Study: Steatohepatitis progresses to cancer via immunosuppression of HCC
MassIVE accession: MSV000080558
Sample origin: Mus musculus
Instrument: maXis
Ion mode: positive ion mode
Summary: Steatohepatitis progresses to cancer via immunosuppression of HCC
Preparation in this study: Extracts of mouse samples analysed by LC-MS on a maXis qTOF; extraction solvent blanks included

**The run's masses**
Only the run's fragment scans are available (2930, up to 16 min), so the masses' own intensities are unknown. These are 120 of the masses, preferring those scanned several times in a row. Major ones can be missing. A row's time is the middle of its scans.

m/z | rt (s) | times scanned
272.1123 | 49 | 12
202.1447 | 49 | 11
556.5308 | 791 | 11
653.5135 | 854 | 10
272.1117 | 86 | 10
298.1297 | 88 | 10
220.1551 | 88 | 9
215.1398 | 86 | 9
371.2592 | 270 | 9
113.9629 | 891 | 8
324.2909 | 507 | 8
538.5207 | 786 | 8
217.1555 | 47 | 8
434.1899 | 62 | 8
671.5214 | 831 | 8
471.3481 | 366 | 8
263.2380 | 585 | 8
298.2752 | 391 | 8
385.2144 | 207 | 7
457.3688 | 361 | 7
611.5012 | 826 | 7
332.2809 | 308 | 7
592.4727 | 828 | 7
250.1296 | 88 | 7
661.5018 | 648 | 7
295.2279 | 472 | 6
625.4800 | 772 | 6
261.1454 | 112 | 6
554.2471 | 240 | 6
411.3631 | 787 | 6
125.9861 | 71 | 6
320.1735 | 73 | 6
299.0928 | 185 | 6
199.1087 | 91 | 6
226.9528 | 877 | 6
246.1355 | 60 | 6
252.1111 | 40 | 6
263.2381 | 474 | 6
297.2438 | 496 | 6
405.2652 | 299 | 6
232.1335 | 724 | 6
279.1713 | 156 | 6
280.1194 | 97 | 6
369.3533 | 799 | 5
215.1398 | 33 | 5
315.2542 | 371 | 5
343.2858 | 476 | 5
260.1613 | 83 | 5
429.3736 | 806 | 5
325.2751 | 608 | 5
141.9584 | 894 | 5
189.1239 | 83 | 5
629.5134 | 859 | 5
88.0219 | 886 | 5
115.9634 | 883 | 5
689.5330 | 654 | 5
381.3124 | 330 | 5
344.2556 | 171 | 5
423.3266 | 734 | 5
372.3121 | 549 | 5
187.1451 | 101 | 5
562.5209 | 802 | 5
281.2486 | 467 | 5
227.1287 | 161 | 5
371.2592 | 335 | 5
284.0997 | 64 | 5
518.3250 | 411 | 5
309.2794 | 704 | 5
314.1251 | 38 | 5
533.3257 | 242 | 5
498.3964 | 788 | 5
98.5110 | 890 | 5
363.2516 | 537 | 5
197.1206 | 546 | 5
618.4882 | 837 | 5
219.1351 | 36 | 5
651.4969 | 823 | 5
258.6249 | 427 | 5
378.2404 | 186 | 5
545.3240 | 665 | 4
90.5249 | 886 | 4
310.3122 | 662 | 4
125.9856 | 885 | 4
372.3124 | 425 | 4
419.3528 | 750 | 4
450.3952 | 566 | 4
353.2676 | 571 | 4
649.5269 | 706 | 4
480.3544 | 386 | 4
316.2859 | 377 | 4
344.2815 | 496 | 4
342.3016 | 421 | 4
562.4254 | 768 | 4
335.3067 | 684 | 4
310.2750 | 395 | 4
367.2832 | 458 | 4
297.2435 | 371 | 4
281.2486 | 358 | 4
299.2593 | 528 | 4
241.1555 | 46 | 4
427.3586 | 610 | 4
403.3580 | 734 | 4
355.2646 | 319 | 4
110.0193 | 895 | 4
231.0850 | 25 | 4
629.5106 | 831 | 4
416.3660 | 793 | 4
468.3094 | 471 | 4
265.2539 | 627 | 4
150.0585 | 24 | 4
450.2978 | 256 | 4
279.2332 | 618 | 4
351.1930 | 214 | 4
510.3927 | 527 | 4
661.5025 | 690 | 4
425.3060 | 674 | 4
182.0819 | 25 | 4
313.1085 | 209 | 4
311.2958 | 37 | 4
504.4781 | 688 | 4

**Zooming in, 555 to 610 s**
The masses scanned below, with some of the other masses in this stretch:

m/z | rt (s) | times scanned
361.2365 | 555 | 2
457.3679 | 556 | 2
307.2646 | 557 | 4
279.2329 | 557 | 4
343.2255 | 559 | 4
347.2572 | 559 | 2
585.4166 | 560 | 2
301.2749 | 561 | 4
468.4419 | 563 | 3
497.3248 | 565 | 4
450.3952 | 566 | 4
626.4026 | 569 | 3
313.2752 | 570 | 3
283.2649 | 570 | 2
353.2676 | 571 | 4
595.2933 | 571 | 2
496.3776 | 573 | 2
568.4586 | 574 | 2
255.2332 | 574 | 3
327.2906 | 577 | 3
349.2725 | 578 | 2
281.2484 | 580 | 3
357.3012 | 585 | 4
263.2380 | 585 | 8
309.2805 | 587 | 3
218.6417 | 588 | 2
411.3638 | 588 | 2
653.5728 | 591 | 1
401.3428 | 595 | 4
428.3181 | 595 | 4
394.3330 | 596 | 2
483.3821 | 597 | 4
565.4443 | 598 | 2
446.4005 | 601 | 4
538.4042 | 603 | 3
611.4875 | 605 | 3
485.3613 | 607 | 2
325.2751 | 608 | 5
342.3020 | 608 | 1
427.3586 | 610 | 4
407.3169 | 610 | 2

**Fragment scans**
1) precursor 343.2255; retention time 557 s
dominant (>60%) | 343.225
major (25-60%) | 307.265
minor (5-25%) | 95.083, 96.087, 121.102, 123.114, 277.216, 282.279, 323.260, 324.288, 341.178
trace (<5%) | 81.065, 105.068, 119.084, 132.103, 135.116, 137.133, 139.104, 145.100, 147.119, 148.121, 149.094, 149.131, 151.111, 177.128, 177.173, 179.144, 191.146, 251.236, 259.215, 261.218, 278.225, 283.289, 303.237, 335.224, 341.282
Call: Ion formula probably C20H32NaO3+.

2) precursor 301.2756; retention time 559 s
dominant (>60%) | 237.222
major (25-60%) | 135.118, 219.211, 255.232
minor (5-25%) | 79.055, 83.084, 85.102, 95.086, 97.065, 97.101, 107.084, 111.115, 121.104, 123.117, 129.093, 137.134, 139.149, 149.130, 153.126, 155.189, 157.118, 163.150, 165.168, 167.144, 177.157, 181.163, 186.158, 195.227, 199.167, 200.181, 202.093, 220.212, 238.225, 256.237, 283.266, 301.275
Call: The ion is C18H37O3+. This scan alone may not settle the call. (p = 0.97).
Ranked candidates for C18H36O3 [M+H]+:
0.06 methyl 15-ethoxypentadecanoate, CCOCCCCCCCCCCCCCCC(=O)OC
0.06 methyl 14-methoxyhexadecanoate, CCC(CCCCCCCCCCCCC(=O)OC)OC
0.05 methyl 12-methoxyhexadecanoate, CCCCC(CCCCCCCCCCC(=O)OC)OC
0.05 methyl 11-methoxyhexadecanoate, CCCCCC(CCCCCCCCCC(=O)OC)OC
0.78 something else
Assigned peaks:
79.055: C6H7+
85.102: C6H13+
95.086: C7H11+
97.065: C6H9O+
97.101: C7H13+
123.117: C9H15+
135.118: C10H15+
139.149: C10H19+
219.211: C16H27+
237.222: C16H29O+
255.232: C16H31O2+ (C2H6O lost)
301.275: C18H37O3+ (precursor)

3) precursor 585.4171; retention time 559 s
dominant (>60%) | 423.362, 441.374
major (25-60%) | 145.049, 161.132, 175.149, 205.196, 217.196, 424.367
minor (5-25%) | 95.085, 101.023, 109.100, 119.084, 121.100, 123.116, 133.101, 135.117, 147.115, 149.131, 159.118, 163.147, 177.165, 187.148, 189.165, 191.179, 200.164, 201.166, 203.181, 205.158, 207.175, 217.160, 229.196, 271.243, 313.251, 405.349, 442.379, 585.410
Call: Ion formula probably C36H57O6+. (p = 0.86).
Assigned peaks:
95.085: C7H11+
101.023: C4H5O3+
109.100: C8H13+
123.116: C9H15+
133.101: C10H13+
135.117: C10H15+
145.049: C6H9O4+
161.132: C12H17+
163.147: C12H19+
177.165: C13H21+
187.148: C14H19+
189.165: C14H21+
191.179: C14H23+
205.158: C14H21O+
207.175: C14H23O+
217.196: C16H25+
229.196: C17H25+
271.243: C20H31+
313.251: C22H33O+
423.362: C30H47O+
441.374: C30H49O2+
585.410: C36H57O6+ (precursor)

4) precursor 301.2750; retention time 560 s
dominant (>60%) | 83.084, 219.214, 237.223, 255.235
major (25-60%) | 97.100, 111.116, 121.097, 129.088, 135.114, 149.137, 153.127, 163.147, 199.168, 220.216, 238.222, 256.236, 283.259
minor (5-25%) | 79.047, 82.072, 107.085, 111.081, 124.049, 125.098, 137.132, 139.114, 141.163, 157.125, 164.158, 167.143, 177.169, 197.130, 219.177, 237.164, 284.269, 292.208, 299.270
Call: The ion is C18H37O3+. This scan alone may not settle the call. Some main peaks are unassigned, so the spectrum may be mixed.

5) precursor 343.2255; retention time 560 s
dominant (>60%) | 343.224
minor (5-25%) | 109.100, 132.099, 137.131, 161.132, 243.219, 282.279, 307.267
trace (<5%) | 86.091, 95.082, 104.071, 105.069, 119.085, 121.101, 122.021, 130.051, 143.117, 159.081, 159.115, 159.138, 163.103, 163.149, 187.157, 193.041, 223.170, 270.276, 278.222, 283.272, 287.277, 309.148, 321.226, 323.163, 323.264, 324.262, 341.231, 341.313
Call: Ion formula probably C20H32NaO3+. This scan alone may not settle the call.

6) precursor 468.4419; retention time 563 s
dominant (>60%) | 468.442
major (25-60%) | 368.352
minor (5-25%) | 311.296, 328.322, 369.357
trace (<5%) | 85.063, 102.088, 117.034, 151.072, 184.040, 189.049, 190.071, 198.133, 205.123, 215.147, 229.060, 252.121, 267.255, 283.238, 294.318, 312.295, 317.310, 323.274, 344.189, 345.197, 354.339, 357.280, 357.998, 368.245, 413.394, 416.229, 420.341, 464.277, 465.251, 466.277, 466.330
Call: Ion formula probably C29H58NO3+. This scan alone may not settle the call.

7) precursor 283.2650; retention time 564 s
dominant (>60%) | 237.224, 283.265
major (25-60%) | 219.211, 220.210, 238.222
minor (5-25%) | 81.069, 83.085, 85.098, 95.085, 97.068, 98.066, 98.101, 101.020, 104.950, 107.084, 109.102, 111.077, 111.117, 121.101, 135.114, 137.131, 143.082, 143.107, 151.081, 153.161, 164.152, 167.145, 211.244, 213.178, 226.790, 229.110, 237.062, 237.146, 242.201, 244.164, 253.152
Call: Fragments with one fitting formula: 143.107 C8H15O2+, 83.085 C6H11+. No formula scored well. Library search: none.

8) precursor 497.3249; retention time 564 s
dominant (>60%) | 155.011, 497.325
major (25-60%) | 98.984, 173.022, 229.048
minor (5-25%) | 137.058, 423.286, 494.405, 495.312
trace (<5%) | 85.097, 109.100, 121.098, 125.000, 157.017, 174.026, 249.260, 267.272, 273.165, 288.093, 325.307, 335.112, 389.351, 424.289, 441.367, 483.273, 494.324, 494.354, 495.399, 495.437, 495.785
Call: Probably LPG O-18:1, C24H49O8P, as [M+H]+. (p = 0.87).
Assigned peaks:
98.984: H4O4P+
125.000: C2H6O4P+
155.011: C3H8O5P+
173.022: C3H10O6P+
423.286: C21H44O6P+ (C3H6O2 lost)
497.325: C24H50O8P+ (precursor)

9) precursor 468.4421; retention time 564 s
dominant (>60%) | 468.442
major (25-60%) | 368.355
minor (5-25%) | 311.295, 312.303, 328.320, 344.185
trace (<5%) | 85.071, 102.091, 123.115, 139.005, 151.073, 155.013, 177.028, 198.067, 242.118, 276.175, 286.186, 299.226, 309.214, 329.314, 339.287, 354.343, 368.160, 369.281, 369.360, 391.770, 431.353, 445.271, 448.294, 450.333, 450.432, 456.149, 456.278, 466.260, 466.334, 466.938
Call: Ion formula probably C29H58NO3+. This scan alone may not settle the call.

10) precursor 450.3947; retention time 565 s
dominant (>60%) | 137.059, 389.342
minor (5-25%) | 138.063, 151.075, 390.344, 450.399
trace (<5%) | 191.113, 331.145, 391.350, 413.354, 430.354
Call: Ion formula probably C28H52NO3+. This scan alone may not settle the call. (p = 0.75).
Assigned peaks:
137.059: C8H9O2+
151.075: C9H11O2+
389.342: C26H45O2+ (C2H7NO lost)
450.399: C28H52NO3+ (precursor)

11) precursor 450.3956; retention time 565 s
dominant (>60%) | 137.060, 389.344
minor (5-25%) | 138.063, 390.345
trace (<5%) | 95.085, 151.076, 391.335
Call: Ion formula probably C28H52NO3+. This scan alone may not settle the call.

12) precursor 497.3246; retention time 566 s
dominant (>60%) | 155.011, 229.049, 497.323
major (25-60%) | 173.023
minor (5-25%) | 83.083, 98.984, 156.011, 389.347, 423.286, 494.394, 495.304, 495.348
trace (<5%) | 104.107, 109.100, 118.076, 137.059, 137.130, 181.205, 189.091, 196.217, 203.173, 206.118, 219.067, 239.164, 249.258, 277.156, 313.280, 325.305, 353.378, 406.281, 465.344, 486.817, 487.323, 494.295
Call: The ion is C24H50O8P+. This scan alone may not settle the call.

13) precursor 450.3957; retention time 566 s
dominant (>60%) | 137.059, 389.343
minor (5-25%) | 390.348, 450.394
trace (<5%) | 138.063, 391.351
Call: Ion formula probably C28H52NO3+. This scan alone may not settle the call. (p = 0.88).
Assigned peaks:
137.059: C8H9O2+
389.343: C26H45O2+ (C2H7NO lost)
450.394: C28H52NO3+ (precursor)

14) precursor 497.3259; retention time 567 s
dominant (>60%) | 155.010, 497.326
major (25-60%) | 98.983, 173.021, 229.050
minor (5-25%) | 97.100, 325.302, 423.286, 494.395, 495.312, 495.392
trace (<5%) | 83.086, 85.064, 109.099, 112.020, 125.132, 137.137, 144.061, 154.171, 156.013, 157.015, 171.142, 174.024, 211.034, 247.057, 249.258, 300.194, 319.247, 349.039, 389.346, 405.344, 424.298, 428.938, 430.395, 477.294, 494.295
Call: Probably LPG O-18:1, C24H49O8P, as [M+H]+. (p = 0.87).
Assigned peaks:
155.010: C3H8O5P+
173.021: C3H10O6P+
423.286: C21H44O6P+ (C3H6O2 lost)
497.326: C24H50O8P+ (precursor)

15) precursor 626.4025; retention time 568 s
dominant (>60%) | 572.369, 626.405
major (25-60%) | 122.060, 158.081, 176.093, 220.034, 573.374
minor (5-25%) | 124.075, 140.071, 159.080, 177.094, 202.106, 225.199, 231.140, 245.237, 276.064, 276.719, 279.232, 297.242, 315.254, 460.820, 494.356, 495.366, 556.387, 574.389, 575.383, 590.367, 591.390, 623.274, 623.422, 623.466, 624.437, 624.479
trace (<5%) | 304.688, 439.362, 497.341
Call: Neutral losses: 3 H2O to 572.369, C5H8O4 to 494.356. Fragments with one fitting formula: 140.071 C7H10NO2+, 122.060 C7H8NO+. No formula scored well. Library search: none.

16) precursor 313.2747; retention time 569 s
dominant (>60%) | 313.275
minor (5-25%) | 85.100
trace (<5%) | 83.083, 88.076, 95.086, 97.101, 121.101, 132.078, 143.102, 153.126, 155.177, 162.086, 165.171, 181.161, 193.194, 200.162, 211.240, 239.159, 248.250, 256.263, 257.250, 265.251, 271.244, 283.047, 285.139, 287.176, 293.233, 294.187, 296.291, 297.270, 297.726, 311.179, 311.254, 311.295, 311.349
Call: Ion formula probably C19H37O3+.

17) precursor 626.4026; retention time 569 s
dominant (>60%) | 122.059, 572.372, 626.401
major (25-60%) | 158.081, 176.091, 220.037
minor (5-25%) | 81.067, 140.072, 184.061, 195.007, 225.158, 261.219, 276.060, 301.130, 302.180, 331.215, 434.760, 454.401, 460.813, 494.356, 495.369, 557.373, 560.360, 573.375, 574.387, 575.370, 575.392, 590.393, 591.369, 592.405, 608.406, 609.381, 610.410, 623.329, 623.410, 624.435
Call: Neutral losses: C5H8O4 to 494.356. Fragments with one fitting formula: 158.081 C7H12NO3+. No formula scored well. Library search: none.

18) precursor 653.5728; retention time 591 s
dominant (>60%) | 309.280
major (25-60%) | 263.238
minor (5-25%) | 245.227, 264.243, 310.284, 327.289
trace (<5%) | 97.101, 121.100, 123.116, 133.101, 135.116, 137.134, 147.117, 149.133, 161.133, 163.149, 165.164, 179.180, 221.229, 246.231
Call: The ion is C40H77O6+. (p = 0.96).
Assigned peaks:
245.227: C18H29+
309.280: C20H37O2+
327.289: C20H39O3+

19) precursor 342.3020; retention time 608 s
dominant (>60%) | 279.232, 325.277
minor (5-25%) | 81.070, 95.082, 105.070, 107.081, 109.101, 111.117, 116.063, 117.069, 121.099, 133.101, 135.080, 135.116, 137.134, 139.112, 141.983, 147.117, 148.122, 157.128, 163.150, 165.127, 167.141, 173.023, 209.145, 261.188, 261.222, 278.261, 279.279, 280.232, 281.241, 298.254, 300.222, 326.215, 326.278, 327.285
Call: The ion is C20H40NO3+. (p = 0.94).
Assigned peaks:
81.070: C6H9+
105.070: C8H9+
109.101: C8H13+
111.117: C8H15+
117.069: C9H9+
133.101: C10H13+
135.080: C9H11O+
135.116: C10H15+
139.112: C9H15O+
147.117: C11H15+
165.127: C11H17O+
261.222: C18H29O+
279.232: C18H31O2+

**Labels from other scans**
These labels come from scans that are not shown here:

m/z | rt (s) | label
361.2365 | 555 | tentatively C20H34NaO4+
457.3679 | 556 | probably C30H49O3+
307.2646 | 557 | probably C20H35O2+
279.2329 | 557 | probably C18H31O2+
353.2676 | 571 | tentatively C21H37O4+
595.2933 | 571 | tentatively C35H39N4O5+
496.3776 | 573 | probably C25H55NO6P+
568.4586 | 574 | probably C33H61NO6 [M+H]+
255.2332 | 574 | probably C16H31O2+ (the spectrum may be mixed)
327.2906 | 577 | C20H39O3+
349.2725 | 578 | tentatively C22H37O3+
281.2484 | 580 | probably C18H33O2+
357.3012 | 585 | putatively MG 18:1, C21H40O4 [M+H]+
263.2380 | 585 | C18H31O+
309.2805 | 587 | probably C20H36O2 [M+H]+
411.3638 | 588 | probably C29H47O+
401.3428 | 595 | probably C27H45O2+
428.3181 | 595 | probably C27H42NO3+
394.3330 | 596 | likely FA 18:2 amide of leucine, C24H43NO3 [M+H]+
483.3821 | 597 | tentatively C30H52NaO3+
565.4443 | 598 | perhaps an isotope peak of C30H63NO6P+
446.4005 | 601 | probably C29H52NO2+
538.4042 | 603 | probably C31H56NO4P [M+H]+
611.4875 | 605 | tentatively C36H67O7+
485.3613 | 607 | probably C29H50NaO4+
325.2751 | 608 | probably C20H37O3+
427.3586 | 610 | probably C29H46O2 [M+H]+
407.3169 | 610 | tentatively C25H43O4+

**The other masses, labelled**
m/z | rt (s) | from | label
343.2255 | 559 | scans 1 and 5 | tentatively C20H32NaO3+
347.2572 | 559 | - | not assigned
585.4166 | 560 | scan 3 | tentatively C36H57O6+
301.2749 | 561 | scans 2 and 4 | probably C18H37O3+
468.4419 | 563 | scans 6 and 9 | tentatively C29H58NO3+
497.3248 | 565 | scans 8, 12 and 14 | likely LPG O-18:1, C24H49O8P [M+H]+
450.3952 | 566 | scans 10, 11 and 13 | tentatively C28H52NO3+
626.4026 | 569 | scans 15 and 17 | not assigned
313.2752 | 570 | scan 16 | tentatively C19H37O3+
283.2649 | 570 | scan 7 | not assigned
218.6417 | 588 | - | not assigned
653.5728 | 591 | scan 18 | C40H77O6+
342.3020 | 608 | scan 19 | C20H40NO3+